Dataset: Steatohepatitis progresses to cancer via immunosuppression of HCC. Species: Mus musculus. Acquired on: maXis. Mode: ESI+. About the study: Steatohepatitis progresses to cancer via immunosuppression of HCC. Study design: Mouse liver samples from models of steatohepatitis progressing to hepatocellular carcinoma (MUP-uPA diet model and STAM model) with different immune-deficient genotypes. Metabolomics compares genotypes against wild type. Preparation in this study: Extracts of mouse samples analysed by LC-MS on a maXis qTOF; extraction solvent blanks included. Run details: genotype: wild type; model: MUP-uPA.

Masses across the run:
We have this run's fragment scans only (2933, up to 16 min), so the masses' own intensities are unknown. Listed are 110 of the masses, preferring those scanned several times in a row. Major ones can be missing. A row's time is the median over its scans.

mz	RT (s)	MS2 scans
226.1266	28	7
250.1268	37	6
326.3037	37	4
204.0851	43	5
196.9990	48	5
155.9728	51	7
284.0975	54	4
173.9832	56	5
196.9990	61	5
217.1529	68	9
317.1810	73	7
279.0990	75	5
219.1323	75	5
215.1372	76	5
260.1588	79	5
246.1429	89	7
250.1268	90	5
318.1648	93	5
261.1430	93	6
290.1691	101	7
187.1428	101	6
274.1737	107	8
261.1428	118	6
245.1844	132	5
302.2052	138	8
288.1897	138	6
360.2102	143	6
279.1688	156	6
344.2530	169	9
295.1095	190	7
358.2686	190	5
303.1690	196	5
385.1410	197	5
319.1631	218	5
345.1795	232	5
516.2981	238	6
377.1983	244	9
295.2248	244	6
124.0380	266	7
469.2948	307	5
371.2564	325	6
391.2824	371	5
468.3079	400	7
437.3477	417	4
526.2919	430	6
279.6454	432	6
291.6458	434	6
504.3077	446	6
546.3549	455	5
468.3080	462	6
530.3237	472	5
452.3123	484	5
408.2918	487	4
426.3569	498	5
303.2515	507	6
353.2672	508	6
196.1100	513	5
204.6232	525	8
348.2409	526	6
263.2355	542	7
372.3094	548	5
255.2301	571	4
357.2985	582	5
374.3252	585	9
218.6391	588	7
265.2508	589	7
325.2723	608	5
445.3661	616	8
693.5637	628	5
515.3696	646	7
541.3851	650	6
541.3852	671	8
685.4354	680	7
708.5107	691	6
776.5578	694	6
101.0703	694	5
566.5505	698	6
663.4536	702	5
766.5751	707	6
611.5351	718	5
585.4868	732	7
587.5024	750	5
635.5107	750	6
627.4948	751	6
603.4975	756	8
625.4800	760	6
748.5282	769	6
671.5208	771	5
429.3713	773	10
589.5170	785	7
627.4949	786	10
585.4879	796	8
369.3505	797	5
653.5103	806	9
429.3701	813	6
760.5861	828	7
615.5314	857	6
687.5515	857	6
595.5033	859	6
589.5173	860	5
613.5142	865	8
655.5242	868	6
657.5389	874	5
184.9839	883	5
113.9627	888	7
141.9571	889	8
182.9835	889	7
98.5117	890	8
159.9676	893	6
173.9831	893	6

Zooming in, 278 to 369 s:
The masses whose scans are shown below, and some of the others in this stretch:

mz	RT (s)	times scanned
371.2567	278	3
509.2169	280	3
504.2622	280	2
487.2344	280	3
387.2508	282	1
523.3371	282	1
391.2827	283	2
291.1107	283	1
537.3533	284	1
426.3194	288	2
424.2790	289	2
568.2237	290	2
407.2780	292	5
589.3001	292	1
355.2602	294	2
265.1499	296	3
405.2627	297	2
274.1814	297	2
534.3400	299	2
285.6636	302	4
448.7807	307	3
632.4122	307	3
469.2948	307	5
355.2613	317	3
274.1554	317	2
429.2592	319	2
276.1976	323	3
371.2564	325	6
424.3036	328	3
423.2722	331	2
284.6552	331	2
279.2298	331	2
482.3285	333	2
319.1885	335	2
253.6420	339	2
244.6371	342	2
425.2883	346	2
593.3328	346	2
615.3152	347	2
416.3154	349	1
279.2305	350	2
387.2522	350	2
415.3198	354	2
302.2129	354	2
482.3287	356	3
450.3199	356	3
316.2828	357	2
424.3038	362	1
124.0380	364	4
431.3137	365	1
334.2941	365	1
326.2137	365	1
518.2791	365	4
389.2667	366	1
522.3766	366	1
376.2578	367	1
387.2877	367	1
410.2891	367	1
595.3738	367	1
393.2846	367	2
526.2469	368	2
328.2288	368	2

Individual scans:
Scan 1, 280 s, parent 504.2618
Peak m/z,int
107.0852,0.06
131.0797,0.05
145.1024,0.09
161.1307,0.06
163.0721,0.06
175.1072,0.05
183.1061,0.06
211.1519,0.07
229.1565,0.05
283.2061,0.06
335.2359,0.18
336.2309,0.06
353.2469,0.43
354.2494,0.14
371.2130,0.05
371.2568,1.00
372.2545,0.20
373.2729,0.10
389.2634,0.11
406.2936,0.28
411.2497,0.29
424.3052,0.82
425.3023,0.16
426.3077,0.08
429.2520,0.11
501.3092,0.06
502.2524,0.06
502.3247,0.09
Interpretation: Neutral losses: SO3 to 424.3052. Ion formula probably C24H42NO8S+. This scan alone may not settle the call.

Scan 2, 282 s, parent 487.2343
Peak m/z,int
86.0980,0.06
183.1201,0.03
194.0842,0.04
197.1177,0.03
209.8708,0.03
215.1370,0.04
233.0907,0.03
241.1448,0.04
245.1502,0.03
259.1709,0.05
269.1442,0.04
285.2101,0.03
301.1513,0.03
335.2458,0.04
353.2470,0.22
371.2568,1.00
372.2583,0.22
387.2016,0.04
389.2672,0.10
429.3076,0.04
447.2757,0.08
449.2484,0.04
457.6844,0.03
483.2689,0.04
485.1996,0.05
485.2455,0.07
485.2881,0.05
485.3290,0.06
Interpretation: Ion formula probably C24H39O8S+. Class: Steroids and steroid derivatives.

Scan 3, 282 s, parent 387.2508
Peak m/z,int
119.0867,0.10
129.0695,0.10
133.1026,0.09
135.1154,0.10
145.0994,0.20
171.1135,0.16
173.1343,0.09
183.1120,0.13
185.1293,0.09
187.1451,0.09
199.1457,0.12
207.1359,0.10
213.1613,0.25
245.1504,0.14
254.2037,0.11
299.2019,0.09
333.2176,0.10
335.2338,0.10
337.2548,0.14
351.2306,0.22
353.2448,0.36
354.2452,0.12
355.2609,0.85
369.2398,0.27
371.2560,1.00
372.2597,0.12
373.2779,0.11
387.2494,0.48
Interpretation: Neutral losses: H2O to 369.2398, 2 H2O to 351.2306. Ion formula probably C24H35O4+. This scan alone may not settle the call.

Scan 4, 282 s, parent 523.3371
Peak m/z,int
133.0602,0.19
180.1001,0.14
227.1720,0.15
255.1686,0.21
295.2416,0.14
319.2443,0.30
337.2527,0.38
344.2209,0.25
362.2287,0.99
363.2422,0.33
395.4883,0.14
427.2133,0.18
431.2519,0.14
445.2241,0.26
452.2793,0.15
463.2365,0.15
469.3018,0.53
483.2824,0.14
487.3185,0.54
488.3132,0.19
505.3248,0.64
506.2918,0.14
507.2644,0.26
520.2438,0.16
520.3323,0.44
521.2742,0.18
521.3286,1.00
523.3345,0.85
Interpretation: Neutral losses: H2O to 505.3248, 3 H2O to 469.3018. Peaks explained: 505.3248 C28H45N2O6+, 469.3018 C28H41N2O4+, 362.2287 C21H32NO4+. Ion formula probably C28H47N2O7+.

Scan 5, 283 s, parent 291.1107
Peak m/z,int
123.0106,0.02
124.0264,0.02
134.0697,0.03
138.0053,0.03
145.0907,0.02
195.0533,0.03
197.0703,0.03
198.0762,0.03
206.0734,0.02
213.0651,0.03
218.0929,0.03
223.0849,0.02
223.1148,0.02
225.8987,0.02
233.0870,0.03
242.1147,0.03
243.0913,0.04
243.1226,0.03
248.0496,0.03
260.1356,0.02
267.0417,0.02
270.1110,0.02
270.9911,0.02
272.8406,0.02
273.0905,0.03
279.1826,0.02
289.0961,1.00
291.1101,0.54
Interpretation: Ion formula probably C18H15N2O2+. This scan alone may not settle the call.

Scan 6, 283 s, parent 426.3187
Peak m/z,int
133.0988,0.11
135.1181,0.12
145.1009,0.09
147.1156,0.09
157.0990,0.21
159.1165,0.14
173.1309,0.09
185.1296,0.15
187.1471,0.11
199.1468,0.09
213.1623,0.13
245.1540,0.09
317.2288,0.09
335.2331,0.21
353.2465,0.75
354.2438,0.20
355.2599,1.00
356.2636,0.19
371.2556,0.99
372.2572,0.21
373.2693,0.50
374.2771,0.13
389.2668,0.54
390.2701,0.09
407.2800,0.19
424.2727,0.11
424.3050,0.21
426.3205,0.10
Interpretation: [M+NH4]+ of C24H40O5; probably cholic acid, CC(CCC(=O)O)C1CCC2C3C(O)CC4CC(O)CCC4(C)C3CC(O)C12C or a near isomer. Some main peaks are unassigned, so the spectrum may be mixed.

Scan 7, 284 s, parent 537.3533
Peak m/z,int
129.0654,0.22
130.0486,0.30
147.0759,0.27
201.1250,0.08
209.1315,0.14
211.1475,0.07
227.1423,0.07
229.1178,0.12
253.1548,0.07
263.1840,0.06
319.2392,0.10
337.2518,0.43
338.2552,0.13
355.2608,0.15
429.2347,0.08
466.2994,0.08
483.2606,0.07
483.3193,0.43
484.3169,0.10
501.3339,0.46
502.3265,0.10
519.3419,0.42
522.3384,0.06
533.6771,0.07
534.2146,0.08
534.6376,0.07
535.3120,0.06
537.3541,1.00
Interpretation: Neutral losses: H2O to 519.3419, 2 H2O to 501.3339, 3 H2O to 483.3193. Assigned product ions: 519.3419 C29H47N2O6+, 483.3193 C29H43N2O4+, 147.0759 C5H11N2O3+, 130.0486 C5H8NO3+. Composition C29H49N2O7+; not identified further. Class: Steroids and steroid derivatives.

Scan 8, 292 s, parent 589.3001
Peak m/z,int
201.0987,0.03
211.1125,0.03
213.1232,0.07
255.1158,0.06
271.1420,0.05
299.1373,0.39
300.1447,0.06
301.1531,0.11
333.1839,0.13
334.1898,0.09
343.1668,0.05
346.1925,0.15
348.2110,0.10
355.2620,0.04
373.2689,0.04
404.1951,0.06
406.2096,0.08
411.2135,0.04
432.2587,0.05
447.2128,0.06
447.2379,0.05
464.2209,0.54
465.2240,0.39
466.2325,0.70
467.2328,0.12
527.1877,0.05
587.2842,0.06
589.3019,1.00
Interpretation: Ion C33H41N4O6+, likely [M+H]+ of C33H40N4O6; structure open. Class: Tetrapyrroles and derivatives.
Structure candidates for C33H40N4O6 [M+H]+, most likely first: CC=C1C(=CC2=NC(=Cc3[nH]c(CC4NC(=O)C(CC)=C4C)c(C)c3CCC(=O)O)C(CCC(=O)O)=C2C)NC(=O)C1C (in silico), p=13% | something else, p=87%

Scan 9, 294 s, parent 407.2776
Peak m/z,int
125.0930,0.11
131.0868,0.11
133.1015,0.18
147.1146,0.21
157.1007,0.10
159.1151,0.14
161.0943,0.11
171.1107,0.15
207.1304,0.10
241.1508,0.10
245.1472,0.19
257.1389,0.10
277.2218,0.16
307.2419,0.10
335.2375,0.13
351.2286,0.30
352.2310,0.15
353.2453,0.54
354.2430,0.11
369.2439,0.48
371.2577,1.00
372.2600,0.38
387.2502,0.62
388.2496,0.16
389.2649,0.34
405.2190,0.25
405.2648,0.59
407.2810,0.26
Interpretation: Neutral losses: H2O to 389.2649, 2 H2O to 371.2577, 3 H2O to 353.2453. Ion C24H39O5+, likely [M+H]+ of C24H38O5; structure open.

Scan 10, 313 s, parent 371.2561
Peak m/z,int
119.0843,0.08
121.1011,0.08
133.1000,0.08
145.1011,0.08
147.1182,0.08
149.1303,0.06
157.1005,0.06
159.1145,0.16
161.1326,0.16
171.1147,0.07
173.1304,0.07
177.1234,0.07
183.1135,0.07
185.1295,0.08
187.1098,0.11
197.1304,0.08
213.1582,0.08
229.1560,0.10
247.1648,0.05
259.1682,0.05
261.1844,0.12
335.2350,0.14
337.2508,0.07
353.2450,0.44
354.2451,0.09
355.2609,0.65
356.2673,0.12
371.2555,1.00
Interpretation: Assigned product ions: 353.2450 C24H33O2+, 335.2350 C24H31O+, 161.1326 C12H17+, 159.1145 C12H15+. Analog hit: 1,3,12-Trihydroxycholan-24-oic acid | CC(CCC(=O)O)C1CCC2C3CCC4CC(O)CC(O)C4(C)C3CC(O)C12C | [M+H-2H2O]+ | delta -2.0157 | -H2. Ion formula C24H35O3+. The scaffold is a hypothesis.

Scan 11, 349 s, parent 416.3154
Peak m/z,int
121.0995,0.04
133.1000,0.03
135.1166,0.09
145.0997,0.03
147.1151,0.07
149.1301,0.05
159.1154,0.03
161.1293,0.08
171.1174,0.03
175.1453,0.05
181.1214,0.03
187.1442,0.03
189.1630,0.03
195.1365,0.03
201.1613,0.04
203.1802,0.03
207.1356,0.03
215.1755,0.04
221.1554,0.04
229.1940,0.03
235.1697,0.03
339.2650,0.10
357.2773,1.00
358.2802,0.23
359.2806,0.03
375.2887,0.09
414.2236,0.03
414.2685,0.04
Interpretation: Fragments: 357.2773 C24H37O2+, 339.2650 C24H35O+. Composition C26H42NO3+; not identified further. Class: Steroids and steroid derivatives.

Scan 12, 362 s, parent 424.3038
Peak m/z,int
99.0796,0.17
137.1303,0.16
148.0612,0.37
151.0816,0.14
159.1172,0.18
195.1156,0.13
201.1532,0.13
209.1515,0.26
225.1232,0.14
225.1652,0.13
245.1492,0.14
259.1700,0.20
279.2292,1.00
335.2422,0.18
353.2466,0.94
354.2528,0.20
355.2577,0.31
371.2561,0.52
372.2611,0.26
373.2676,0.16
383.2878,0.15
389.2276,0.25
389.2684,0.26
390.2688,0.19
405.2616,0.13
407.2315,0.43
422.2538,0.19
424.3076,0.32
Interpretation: Composition C24H42NO5+; not identified further. Class: Steroids and steroid derivatives.
Structure candidates for C24H38O5 [M+NH4]+, most likely first: 3-alpha-7-beta-12-keto, CC(CCC(=O)O)C1CCC2C3C(O)CC4CC(O)CCC4(C)C3CC(=O)C12C, p=26% | 7-Ketodeoxycholic acid, CC(CCC(=O)O)C1CCC2C3C(=O)CC4CC(O)CCC4(C)C3CC(O)C12C, p=12% | 3-Dehydrocholic acid, CC(CCC(=O)O)C1CCC2C3C(O)CC4CC(=O)CCC4(C)C3CC(O)C12C, p=5% | something else, p=57%

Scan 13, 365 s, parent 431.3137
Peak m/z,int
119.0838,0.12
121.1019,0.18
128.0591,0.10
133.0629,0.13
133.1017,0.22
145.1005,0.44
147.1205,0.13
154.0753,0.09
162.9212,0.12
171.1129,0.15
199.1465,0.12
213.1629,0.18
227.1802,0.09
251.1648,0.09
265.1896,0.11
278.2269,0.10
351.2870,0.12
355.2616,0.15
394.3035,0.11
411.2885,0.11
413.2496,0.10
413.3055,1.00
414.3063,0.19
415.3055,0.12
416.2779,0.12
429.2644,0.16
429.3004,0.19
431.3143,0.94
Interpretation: Ion formula probably C27H43O4+.

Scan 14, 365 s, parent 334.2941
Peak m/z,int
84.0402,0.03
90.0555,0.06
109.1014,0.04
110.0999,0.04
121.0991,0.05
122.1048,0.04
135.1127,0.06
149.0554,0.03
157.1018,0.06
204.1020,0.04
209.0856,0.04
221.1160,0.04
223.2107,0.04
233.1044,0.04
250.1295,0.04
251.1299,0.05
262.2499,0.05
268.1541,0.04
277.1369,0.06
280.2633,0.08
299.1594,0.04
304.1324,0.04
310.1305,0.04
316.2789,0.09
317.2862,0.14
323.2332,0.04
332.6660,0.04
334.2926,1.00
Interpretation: Neutral losses: 3 H2O to 280.2633. Ion formula probably C18H40NO4+. This scan alone may not settle the call.

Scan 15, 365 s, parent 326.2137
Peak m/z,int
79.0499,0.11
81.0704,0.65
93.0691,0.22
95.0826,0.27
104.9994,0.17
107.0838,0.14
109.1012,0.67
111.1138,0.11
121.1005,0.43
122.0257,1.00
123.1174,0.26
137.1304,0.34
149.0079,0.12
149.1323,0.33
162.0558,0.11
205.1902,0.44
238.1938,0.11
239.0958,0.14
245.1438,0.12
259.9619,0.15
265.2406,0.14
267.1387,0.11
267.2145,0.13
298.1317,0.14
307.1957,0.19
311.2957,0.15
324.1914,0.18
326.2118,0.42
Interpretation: Neutral losses: C3H9N to 267.1387. Fragments: 149.1323 C11H17+, 137.1304 C10H17+, 122.0257 C3H8NO2S+, 121.1005 C9H13+, 109.1012 C8H13+, 81.0704 C6H9+. Ion formula probably C18H32NO2S+.
Structure candidates for C18H31NO2S [M+H]+, most likely first: S-farnesylcysteine, CC(C)=CCCC(C)=CCCC(C)=CCSCC(N)C(=O)O, p=39% | CC(C)=CCCC(C)=CCCC(C)=CCNC(CS)C(=O)O, p=9% | CC(C)=CCCC(C)=CCCC(C)=CCSCCC(=O)NO, p=6% | something else, p=46%

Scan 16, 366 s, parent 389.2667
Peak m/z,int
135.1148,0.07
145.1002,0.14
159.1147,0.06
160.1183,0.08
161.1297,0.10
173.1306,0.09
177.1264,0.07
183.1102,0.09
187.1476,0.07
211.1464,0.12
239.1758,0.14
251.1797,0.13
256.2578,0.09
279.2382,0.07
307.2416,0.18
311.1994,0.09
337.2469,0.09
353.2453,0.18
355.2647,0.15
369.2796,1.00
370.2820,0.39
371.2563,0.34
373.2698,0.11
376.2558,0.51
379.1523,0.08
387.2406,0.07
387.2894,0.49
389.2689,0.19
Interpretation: Neutral losses: H2O to 371.2563, 2 H2O to 353.2453. Ion formula probably C24H37O4+.

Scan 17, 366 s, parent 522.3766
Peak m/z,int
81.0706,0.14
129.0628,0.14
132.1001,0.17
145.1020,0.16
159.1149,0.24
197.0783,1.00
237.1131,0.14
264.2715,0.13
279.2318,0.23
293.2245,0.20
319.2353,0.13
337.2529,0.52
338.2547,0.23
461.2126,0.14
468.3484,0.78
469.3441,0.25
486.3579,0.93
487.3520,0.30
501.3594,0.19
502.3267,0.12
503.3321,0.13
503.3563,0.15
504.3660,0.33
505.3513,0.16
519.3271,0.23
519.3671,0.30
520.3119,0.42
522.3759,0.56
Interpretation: Composition C30H52NO6+; not identified further.
Structure candidates for C30H51NO6 [M+H]+, most likely first: CC(CCC(=O)NCCCCCC(=O)O)C1CCC2C3C(O)CC4CC(O)CCC4(C)C3CC(O)C12C, p=32% | CCOC(=O)CCCNC(=O)CCC(C)C1CCC2C3C(O)CC4CC(O)CCC4(C)C3CC(O)C12C, p=7% | COC(=O)C(NC(=O)CCC(C)C1CCC2C3C(O)CC4CC(O)CCC4(C)C3CC(O)C12C)C(C)C, p=7% | CCC(C)C(NC(=O)CCC(C)C1CCC2C3CC(O)C4CC(O)CCC4(C)C3CC(O)C12C)C(=O)O, p=4% | something else, p=50%

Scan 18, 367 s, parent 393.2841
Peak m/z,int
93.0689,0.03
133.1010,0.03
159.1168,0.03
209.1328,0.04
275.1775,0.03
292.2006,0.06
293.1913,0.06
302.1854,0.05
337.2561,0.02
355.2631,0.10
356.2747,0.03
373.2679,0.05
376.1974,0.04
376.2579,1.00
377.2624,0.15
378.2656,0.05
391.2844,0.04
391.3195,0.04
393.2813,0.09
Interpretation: Neutral losses: NH3 to 376.2579. Tentatively CC(C)(C)C(=O)Nc1cc(NC(=O)C(C)(C)C)cc(NC(=O)C(C)(C)C)c1 (C21H33N3O3, [M+NH4]+). Class: Benzene and substituted derivatives.
Structure candidates for C21H33N3O3 [M+NH4]+, most likely first: CC(C)(C)C(=O)Nc1cc(NC(=O)C(C)(C)C)cc(NC(=O)C(C)(C)C)c1, p=62% | N-[3,5-bis(2-methylbutanoylamino)phenyl]-2-methylbutanamide, CCC(C)C(=O)Nc1cc(NC(=O)C(C)CC)cc(NC(=O)C(C)CC)c1, p=5% | something else, p=33%

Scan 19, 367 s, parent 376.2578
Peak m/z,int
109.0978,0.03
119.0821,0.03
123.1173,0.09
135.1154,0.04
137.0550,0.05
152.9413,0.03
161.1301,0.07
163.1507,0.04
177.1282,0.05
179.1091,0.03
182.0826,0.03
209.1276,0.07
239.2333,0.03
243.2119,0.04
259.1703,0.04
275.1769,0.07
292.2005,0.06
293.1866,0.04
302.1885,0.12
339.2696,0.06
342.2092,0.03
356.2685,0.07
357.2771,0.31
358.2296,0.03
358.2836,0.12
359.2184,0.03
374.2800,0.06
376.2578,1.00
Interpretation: Comes out with scan 18, and the two masses fit one molecule, C21H33N3O3, as [M+NH4]+ there and [M+H]+ here. The ion is then C21H34N3O3+.

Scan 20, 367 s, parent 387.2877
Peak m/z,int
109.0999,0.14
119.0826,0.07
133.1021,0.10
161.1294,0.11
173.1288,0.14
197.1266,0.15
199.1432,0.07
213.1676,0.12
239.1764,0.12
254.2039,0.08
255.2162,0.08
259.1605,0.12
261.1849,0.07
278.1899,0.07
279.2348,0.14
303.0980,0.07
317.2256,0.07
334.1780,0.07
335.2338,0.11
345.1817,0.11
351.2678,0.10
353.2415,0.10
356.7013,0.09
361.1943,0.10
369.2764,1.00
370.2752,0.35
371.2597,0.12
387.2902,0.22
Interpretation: Composition C25H39O3+; not identified further.
Structure candidates for C25H42O5 [M+H-2H2O]+, most likely first: Homocholic acid, CC(CCCC(=O)O)C1CCC2C3C(O)CC4CC(O)CCC4(C)C3CC(O)C12C, p=15% | something else, p=85%

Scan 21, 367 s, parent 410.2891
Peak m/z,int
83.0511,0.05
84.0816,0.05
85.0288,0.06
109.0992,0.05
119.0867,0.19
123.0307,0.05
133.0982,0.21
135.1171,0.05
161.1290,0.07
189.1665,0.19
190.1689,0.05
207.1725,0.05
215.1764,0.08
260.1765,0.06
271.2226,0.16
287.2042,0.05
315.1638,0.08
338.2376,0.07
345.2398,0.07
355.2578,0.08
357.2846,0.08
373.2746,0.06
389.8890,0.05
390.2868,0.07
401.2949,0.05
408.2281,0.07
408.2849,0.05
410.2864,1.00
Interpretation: Ion formula probably C23H40NO5+. This scan alone may not settle the call.

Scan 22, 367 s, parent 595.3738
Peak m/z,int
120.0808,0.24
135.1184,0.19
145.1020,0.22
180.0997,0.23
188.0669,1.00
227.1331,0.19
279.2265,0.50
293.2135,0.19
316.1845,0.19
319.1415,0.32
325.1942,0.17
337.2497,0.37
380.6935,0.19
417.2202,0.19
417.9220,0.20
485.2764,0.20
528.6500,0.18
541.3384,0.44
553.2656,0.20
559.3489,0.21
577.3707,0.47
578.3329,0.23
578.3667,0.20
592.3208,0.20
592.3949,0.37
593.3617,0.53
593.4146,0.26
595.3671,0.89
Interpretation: Neutral losses: 2 H2O to 559.3489, 3 H2O to 541.3384. [M+H]+ of C35H50N2O6; probably Trp-CA, CC(CCC(=O)NC(Cc1c[nH]c2ccccc12)C(=O)O)C1CCC2C3C(O)CC4CC(O)CCC4(C)C3CC(O)C12C or a near isomer. Class: Steroids and steroid derivatives. This scan alone may not settle the call.
Structure candidates for C35H50N2O6 [M+H]+, most likely first: Trp-CA, CC(CCC(=O)NC(Cc1c[nH]c2ccccc12)C(=O)O)C1CCC2C3C(O)CC4CC(O)CCC4(C)C3CC(O)C12C, p=26% | CC(CCC(=O)n1cc(CC(N)C(=O)O)c2ccccc21)C1CCC2C3C(O)CC4CC(O)CCC4(C)C3CC(O)C12C, p=3% | something else, p=71%

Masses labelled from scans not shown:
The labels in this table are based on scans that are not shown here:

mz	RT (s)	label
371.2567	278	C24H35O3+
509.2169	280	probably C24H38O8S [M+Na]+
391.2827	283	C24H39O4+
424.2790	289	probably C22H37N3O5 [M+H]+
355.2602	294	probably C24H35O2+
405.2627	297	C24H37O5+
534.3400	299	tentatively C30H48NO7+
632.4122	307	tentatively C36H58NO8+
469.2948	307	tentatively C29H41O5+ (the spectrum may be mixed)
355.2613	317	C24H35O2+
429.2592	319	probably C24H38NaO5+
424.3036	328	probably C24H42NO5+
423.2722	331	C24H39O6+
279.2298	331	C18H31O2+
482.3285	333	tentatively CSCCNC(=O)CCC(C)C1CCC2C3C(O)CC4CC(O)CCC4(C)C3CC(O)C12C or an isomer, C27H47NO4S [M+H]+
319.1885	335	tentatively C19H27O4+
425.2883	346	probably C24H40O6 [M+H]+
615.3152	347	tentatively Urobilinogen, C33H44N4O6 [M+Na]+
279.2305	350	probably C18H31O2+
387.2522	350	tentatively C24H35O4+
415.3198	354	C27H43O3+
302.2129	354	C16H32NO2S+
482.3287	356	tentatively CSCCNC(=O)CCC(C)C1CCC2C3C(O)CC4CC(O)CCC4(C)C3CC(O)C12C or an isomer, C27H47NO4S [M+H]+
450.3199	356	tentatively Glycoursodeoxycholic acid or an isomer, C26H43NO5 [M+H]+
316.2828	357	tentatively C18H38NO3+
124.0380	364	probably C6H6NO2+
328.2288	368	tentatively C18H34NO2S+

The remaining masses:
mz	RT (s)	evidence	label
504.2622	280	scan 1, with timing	probably [M+NH4]+ of the molecule that gives 509.2169 (C24H38O8S)
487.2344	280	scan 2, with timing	probably [M+H]+ of the molecule that gives 509.2169 (C24H38O8S)
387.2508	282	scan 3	tentatively C24H35O4+
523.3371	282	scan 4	tentatively C28H47N2O7+
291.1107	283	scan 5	tentatively C18H15N2O2+
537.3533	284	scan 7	C29H49N2O7+
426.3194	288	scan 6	likely cholic acid or an isomer, C24H40O5 [M+NH4]+ (the spectrum may be mixed)
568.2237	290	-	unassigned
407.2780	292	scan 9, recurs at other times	probably C24H38O5 [M+H]+ (perhaps background, or a peak's tail)
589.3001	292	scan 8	probably C33H40N4O6 [M+H]+
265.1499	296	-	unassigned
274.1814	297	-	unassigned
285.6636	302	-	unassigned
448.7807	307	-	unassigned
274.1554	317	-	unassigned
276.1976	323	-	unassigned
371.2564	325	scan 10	C24H35O3+
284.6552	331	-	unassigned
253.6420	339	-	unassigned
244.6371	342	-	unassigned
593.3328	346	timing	probably [M+H]+ of the molecule that gives 615.3152 (tentatively Urobilinogen)
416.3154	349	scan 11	C26H42NO3+
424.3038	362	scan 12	C24H42NO5+
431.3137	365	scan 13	tentatively C27H43O4+
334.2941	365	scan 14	tentatively C18H40NO4+
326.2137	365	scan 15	tentatively C18H32NO2S+
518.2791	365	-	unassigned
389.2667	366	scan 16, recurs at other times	tentatively C24H37O4+ (perhaps background, or a peak's tail)
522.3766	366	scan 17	C30H52NO6+
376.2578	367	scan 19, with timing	probably [M+H]+ of the molecule that gives 393.2846 (C21H33N3O3), usually a lab contaminant
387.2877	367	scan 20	C25H39O3+
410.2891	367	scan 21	tentatively C23H40NO5+
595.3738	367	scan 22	likely Trp-CA or an isomer, C35H50N2O6 [M+H]+
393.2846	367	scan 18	tentatively CC(C)(C)C(=O)Nc1cc(NC(=O)C(C)(C)C)cc(NC(=O)C(C)(C)C)c1, C21H33N3O3 [M+NH4]+, usually a lab contaminant
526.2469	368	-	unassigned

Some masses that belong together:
- At 280 s, 3 masses probably come from one molecule, C24H38O8S: 509.2169 [M+Na]+, 487.2344 [M+H]+ and 504.2622 [M+NH4]+.
- At 347 s, 2 masses probably come from one molecule, tentatively Urobilinogen (C33H44N4O6): 615.3152 [M+Na]+ and 593.3328 [M+H]+.
- At 367 s, 2 masses probably come from one molecule, tentatively CC(C)(C)C(=O)Nc1cc(NC(=O)C(C)(C)C)cc(NC(=O)C(C)(C)C)c1 (C21H33N3O3), usually a lab contaminant: 393.2846 [M+NH4]+ and 376.2578 [M+H]+.